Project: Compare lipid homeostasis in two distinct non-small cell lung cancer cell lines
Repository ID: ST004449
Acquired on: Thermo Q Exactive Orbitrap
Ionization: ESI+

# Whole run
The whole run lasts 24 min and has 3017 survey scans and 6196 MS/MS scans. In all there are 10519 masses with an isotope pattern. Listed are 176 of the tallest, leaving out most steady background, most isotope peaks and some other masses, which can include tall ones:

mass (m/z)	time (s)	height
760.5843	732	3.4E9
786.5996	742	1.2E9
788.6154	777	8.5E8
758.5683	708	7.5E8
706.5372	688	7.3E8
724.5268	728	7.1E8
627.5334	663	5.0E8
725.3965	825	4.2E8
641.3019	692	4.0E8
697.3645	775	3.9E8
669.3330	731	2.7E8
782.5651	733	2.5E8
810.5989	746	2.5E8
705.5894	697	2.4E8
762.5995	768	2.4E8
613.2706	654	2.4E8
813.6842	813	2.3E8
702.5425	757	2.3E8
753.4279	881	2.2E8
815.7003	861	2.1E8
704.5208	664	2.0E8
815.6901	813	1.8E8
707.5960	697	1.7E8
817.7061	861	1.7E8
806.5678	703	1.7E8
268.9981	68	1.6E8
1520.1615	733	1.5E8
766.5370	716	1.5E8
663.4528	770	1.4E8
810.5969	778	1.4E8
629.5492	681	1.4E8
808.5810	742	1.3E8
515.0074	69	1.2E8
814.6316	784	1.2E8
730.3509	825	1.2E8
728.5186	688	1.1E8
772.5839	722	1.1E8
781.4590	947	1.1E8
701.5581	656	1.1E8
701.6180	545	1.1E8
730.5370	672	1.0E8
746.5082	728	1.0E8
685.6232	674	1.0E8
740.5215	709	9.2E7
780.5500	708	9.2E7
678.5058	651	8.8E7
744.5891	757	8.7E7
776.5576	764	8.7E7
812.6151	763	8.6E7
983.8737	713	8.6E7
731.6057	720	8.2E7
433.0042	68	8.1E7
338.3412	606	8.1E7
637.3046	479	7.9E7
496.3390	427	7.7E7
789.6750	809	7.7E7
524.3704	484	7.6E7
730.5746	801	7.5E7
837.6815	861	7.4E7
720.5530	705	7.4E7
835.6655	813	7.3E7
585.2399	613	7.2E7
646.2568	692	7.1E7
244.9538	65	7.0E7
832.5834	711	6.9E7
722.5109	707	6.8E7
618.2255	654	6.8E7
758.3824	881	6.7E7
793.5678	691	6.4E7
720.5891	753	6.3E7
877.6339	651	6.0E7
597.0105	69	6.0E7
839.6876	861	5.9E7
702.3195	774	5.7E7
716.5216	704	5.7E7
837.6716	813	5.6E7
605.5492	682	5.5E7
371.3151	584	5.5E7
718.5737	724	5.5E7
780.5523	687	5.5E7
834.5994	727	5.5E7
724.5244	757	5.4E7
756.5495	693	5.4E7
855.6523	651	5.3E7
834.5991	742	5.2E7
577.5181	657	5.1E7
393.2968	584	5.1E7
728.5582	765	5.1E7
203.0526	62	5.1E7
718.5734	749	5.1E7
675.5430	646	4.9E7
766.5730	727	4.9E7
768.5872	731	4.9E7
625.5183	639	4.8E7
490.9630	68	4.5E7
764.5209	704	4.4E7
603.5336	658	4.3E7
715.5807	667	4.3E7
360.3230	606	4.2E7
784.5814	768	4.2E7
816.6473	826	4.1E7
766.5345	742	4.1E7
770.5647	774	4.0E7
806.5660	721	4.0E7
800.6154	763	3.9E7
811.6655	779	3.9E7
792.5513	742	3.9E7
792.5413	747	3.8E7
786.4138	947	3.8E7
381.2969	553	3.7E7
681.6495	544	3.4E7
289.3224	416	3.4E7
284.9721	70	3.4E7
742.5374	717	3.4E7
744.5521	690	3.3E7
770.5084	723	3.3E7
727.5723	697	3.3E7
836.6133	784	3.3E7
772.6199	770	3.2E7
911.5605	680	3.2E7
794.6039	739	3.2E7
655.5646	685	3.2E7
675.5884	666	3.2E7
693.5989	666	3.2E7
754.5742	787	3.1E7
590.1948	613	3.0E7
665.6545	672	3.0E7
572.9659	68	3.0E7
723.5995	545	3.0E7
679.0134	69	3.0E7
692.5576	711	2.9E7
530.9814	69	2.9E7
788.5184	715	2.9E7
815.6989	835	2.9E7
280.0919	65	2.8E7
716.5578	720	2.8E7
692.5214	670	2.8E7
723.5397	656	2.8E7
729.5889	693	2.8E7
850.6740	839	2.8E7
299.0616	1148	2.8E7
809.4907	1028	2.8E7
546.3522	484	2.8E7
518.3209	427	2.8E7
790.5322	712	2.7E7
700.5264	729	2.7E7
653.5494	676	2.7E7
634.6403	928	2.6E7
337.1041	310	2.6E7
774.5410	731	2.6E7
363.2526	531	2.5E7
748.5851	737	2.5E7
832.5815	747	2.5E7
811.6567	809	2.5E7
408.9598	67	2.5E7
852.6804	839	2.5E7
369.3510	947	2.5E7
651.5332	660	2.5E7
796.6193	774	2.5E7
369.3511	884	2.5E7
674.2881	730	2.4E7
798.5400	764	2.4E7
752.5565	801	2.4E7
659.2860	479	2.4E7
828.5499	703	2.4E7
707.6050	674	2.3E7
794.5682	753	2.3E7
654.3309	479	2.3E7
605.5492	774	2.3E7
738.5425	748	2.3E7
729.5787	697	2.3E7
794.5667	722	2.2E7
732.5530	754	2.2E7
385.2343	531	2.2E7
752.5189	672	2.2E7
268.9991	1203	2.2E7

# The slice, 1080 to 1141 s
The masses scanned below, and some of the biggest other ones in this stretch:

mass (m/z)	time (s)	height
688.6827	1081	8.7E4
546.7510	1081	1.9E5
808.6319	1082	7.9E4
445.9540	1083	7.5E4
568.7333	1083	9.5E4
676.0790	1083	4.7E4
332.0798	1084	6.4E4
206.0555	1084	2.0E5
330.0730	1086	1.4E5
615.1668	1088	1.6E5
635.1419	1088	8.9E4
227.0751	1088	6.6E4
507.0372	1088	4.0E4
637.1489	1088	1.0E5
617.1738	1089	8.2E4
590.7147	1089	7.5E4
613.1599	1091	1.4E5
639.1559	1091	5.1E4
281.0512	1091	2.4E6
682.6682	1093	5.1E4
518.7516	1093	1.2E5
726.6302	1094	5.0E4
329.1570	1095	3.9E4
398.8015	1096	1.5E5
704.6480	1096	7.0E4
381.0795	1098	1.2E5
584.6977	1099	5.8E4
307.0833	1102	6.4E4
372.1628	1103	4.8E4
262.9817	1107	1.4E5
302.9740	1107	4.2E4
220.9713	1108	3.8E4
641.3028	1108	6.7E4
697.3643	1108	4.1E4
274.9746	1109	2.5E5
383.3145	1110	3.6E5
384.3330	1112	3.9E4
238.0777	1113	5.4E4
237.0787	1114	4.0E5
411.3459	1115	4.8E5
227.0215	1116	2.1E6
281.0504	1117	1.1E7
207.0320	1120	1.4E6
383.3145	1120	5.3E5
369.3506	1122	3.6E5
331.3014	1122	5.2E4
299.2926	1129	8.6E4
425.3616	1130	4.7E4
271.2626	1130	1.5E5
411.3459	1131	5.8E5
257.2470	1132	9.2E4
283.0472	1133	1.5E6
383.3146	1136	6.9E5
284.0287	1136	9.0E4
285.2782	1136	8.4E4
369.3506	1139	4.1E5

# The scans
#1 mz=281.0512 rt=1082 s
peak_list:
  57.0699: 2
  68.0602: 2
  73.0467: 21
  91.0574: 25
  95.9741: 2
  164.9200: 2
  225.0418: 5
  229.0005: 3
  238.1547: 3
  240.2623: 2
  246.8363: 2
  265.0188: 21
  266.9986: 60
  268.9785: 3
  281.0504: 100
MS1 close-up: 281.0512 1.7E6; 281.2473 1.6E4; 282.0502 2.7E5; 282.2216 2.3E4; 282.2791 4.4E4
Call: Likely siloxane background ion. Confidence 0.95.

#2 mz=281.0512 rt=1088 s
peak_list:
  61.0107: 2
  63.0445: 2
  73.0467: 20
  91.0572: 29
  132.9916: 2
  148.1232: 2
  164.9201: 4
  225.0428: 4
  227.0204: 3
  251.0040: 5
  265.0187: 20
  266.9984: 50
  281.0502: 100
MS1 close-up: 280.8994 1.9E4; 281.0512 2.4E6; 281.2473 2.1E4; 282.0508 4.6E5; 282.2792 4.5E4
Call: Likely siloxane background ion. Confidence 0.95.

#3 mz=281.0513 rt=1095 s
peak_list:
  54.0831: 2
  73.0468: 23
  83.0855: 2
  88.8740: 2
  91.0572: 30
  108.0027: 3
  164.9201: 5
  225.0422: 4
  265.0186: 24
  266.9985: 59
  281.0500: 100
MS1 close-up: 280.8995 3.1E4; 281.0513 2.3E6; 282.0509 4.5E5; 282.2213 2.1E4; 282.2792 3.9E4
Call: Likely siloxane background ion. Confidence 0.95.

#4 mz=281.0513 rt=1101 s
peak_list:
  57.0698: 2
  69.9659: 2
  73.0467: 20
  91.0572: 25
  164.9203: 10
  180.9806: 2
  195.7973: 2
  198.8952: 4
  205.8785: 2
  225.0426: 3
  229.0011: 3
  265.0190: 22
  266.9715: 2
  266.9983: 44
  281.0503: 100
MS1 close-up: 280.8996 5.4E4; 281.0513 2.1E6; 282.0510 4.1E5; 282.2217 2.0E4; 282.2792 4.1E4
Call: Likely siloxane background ion. Confidence 0.95.

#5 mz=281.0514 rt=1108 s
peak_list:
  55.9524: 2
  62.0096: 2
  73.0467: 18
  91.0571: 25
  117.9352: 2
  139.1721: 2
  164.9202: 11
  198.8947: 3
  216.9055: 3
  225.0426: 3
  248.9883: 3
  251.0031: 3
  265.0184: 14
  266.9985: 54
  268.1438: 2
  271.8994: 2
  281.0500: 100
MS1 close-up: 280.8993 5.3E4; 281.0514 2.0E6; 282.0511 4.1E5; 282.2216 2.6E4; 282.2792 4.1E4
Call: Likely siloxane background ion. Confidence 0.95.

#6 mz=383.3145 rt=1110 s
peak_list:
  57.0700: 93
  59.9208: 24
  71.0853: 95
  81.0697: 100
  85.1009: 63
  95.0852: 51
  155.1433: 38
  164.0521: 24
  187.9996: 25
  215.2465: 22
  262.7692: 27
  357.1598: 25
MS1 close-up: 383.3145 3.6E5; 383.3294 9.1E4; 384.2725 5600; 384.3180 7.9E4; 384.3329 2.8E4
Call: Tentative composition C23H43O4+.
Annotated peaks:
  155.1433 = C10H19O+
  95.0852 = C7H11+
  85.1009 = C6H13+
  81.0697 = C6H9+
  71.0853 = C5H11+
  57.0700 = C4H9+

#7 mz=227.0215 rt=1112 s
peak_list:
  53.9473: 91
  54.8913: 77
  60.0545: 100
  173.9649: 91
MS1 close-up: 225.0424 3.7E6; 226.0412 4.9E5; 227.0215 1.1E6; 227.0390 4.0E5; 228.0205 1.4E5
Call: Likely inorganic or metal-containing ion. Confidence 0.65.

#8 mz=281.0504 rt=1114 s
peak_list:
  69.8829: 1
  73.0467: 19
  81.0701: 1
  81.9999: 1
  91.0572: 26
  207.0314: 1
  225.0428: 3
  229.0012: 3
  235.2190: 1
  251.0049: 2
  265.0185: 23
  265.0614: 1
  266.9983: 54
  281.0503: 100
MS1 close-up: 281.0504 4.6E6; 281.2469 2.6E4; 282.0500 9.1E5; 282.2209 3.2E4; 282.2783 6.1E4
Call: Likely siloxane background ion. Confidence 0.95.

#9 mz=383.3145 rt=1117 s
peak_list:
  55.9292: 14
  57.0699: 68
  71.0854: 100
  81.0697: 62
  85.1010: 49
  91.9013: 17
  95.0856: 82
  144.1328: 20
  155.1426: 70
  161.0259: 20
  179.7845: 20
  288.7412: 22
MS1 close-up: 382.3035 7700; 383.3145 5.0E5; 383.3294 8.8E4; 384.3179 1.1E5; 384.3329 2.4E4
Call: Tentative composition C23H43O4+.
Annotated peaks:
  155.1426 = C10H19O+
  95.0856 = C7H11+
  85.1010 = C6H13+
  81.0697 = C6H9+
  71.0854 = C5H11+
  57.0699 = C4H9+

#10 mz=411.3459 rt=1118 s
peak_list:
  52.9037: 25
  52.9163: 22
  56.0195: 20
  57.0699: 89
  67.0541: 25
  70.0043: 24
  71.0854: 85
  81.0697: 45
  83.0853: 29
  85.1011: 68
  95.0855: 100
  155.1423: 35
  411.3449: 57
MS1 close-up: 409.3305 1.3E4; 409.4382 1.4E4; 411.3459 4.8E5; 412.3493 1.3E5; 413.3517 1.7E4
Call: Tentative composition C25H47O4+.
Annotated peaks:
  411.3449 = C25H47O4+ (precursor)
  155.1423 = C10H19O+
  95.0855 = C7H11+
  85.1011 = C6H13+
  83.0853 = C6H11+
  81.0697 = C6H9+
  71.0854 = C5H11+
  67.0541 = C5H7+
  57.0699 = C4H9+

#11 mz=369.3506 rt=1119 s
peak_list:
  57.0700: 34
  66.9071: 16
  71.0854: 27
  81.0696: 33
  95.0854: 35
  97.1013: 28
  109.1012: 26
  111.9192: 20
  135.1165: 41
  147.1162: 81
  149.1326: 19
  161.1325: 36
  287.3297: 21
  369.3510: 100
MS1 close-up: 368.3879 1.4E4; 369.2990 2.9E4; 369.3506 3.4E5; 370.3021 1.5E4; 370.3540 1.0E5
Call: [M+H-2H2O]+ of C27H48O2; a weak lead is 5-beta-cholestan-3-beta,6-beta-diol, CC(C)CCCC(C)C1CCC2C3CC(O)C4CC(O)CCC4(C)C3CCC12C or something close to it. Confidence 0.67. Likely class: Steroids and steroid derivatives.
Annotated peaks:
  369.3510 = C27H45+ (precursor)
  161.1325 = C12H17+
  149.1326 = C11H17+
  147.1162 = C11H15+
  135.1165 = C10H15+
  109.1012 = C8H13+
  97.1013 = C7H13+
  95.0854 = C7H11+
  81.0696 = C6H9+
  71.0854 = C5H11+
  57.0700 = C4H9+

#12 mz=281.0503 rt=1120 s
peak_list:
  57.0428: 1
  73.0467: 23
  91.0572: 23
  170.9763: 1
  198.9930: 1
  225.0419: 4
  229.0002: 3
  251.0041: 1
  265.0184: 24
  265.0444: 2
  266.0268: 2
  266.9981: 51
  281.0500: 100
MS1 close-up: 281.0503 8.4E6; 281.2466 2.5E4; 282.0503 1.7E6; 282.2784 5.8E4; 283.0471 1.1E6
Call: Likely siloxane background ion. Confidence 0.95.

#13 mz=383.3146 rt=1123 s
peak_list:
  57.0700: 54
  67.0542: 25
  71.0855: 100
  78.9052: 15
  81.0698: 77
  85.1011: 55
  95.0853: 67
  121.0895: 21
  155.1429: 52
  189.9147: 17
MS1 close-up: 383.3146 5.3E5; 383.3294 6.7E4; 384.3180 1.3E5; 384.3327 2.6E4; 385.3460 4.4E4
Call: Ranked ion formulas (unconfirmed): C23H43O4+ 0.89. Top candidate: [M+H]+ of C23H42O4. If C23H43O4+: peaks explained: 155.1429 C10H19O+, 95.0853 C7H11+, 85.1011 C6H13+, 81.0698 C6H9+, 71.0855 C5H11+, 67.0542 C5H7+, 57.0700 C4H9+.

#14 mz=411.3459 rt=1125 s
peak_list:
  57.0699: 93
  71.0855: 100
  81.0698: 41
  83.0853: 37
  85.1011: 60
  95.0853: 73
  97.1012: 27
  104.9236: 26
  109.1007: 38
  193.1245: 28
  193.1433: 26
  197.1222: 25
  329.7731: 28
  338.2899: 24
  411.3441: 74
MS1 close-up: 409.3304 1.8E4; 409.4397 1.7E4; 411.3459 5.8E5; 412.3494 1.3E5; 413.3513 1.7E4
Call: Tentative composition C25H47O4+.
Annotated peaks:
  411.3441 = C25H47O4+ (precursor)
  193.1433 = C9H21O4+
  109.1007 = C8H13+
  97.1012 = C7H13+
  95.0853 = C7H11+
  85.1011 = C6H13+
  83.0853 = C6H11+
  81.0698 = C6H9+
  71.0855 = C5H11+
  57.0699 = C4H9+

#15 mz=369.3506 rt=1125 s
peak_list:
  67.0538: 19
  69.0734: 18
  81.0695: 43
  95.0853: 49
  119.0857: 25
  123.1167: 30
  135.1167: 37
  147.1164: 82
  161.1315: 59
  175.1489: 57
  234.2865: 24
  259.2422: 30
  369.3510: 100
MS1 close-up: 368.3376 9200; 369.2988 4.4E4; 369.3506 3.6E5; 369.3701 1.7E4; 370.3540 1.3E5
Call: Ion formula C27H45+; adduct and structure open. Confidence 1.00.
Annotated peaks:
  369.3510 = C27H45+ (precursor)
  259.2422 = C19H31+
  161.1315 = C12H17+
  147.1164 = C11H15+
  135.1167 = C10H15+
  123.1167 = C9H15+
  119.0857 = C9H11+
  95.0853 = C7H11+
  81.0695 = C6H9+
  67.0538 = C5H7+
Chance of each structure:
  Cholestan-3-One, CC(C)CCCC(C)C1CCC2C3CCC4CC(=O)CCC4(C)C3CCC12C as [M+H-H2O]+: 0.14
  5-beta-cholestan-3-beta,6-beta-diol, CC(C)CCCC(C)C1CCC2C3CC(O)C4CC(O)CCC4(C)C3CCC12C as [M+H-2H2O]+: 0.05
  CC(C)CCCC(C)C1CCC2C3CCC4CC(O)CC(O)C4(C)C3CCC12C as [M+H-2H2O]+: 0.05
  5alpha-Hydroxycholesterol, CC(C)CCCC(C)C1CCC2C3CCC4(O)CC(O)CCC4(C)C3CCC12C as [M+H-2H2O]+: 0.03
  5beta-cholestane-3alpha,7alpha-diol, CC(C)CCCC(C)C1CCC2C3C(O)CC4CC(O)CCC4(C)C3CCC12C as [M+H-2H2O]+: 0.03
  not listed: 0.70

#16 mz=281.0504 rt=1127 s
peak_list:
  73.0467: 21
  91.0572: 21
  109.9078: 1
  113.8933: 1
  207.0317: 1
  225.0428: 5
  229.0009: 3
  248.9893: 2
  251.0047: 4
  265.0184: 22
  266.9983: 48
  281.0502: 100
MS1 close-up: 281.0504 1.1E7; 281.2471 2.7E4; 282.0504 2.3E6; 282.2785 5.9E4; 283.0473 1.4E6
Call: Likely siloxane background ion. Confidence 0.95.

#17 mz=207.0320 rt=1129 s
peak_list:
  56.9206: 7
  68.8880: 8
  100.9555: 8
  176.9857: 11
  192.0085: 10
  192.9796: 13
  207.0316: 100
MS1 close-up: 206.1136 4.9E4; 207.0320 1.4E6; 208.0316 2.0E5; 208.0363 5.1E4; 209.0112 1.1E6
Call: Likely inorganic or metal-containing ion. Confidence 0.65.

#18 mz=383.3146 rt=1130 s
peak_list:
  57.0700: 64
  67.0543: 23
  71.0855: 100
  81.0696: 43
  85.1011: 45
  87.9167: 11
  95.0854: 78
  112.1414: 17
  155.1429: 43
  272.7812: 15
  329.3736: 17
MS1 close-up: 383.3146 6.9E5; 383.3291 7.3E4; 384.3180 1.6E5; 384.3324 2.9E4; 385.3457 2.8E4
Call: Ion formula C23H43O4+; adduct and structure open. Confidence 1.00. Likely class: Glycerolipids.
Annotated peaks:
  155.1429 = C10H19O+
  95.0854 = C7H11+
  85.1011 = C6H13+
  81.0696 = C6H9+
  71.0855 = C5H11+
  67.0543 = C5H7+
  57.0700 = C4H9+

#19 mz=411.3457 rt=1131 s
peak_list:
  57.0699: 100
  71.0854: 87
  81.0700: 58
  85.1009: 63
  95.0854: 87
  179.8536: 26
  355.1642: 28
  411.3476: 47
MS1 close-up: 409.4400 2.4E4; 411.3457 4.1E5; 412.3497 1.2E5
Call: Tentative composition C25H47O4+.
Annotated peaks:
  411.3476 = C25H47O4+ (precursor)
  95.0854 = C7H11+
  85.1009 = C6H13+
  81.0700 = C6H9+
  71.0854 = C5H11+
  57.0699 = C4H9+

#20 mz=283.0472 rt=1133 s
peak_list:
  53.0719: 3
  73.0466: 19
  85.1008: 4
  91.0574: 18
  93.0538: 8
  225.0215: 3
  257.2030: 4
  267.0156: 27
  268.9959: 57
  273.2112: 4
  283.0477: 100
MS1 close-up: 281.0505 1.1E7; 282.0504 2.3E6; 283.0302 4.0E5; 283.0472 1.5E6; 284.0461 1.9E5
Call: By mass alone: 93.0538 C3H9O3+, 85.1008 C6H13+.

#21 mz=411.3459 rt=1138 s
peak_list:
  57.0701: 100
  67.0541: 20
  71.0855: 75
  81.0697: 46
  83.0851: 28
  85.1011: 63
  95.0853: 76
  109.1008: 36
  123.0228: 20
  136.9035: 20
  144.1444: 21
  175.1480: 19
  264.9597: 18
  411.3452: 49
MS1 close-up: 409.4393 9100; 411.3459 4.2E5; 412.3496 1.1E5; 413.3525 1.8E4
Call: Tentative composition C25H47O4+.
Annotated peaks:
  411.3452 = C25H47O4+ (precursor)
  175.1480 = C13H19+
  109.1008 = C8H13+
  95.0853 = C7H11+
  85.1011 = C6H13+
  83.0851 = C6H11+
  81.0697 = C6H9+
  71.0855 = C5H11+
  67.0541 = C5H7+
  57.0701 = C4H9+

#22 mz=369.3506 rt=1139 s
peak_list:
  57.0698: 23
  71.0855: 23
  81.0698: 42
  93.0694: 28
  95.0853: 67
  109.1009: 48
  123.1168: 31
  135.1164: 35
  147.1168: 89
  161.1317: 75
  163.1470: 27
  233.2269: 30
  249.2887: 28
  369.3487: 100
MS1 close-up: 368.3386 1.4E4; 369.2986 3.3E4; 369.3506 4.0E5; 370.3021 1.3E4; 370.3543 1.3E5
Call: Ion formula C27H45+; adduct and structure open. Confidence 1.00. Likely class: Steroids and steroid derivatives.
Annotated peaks:
  369.3487 = C27H45+ (precursor)
  233.2269 = C17H29+
  163.1470 = C12H19+
  161.1317 = C12H17+
  147.1168 = C11H15+
  135.1164 = C10H15+
  123.1168 = C9H15+
  109.1009 = C8H13+
  95.0853 = C7H11+
  93.0694 = C7H9+
  81.0698 = C6H9+
  71.0855 = C5H11+
  57.0698 = C4H9+

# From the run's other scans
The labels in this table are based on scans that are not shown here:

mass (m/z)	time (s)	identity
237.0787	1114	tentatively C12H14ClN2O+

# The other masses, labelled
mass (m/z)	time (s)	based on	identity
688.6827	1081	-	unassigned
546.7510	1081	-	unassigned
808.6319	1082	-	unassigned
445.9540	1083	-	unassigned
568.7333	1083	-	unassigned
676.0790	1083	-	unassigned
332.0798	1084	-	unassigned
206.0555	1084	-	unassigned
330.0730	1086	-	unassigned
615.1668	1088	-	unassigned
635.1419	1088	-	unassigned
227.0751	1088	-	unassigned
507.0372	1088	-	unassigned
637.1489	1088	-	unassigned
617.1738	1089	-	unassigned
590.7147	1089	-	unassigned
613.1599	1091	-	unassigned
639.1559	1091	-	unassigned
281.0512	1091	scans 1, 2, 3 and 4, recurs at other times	probably a siloxane background ion (perhaps background, or a peak's tail)
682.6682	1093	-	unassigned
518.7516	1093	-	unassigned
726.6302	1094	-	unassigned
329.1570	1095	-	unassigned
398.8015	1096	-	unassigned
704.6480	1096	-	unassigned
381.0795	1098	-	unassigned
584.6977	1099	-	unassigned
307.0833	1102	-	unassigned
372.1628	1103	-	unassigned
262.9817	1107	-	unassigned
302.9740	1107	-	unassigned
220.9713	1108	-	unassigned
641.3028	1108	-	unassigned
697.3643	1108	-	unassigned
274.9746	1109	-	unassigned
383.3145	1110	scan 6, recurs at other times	tentatively C23H43O4+ (perhaps background, or a peak's tail)
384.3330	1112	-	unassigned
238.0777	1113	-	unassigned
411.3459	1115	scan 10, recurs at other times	tentatively C25H47O4+ (perhaps background, or a peak's tail)
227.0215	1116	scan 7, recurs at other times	probably an inorganic or metal-containing ion (perhaps background, or a peak's tail)
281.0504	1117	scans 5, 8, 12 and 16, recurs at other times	probably a siloxane background ion (perhaps background, or a peak's tail)
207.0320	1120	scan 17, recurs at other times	probably an inorganic or metal-containing ion (perhaps background, or a peak's tail)
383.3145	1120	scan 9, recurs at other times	tentatively C23H43O4+ (perhaps background, or a peak's tail)
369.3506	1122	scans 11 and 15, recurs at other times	tentatively 5-beta-cholestan-3-beta,6-beta-diol or an isomer, C27H48O2 [M+H-2H2O]+ (perhaps background, or a peak's tail)
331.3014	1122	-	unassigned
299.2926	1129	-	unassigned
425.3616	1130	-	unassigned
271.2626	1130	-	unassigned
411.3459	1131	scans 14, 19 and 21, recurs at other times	tentatively C25H47O4+ (perhaps background, or a peak's tail)
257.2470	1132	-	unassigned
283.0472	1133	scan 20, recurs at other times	unassigned (perhaps background, or a peak's tail)
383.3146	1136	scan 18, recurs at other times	C23H43O4+ (perhaps background, or a peak's tail)
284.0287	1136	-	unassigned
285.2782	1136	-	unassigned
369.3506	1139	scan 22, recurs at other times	C27H45+ (perhaps background, or a peak's tail)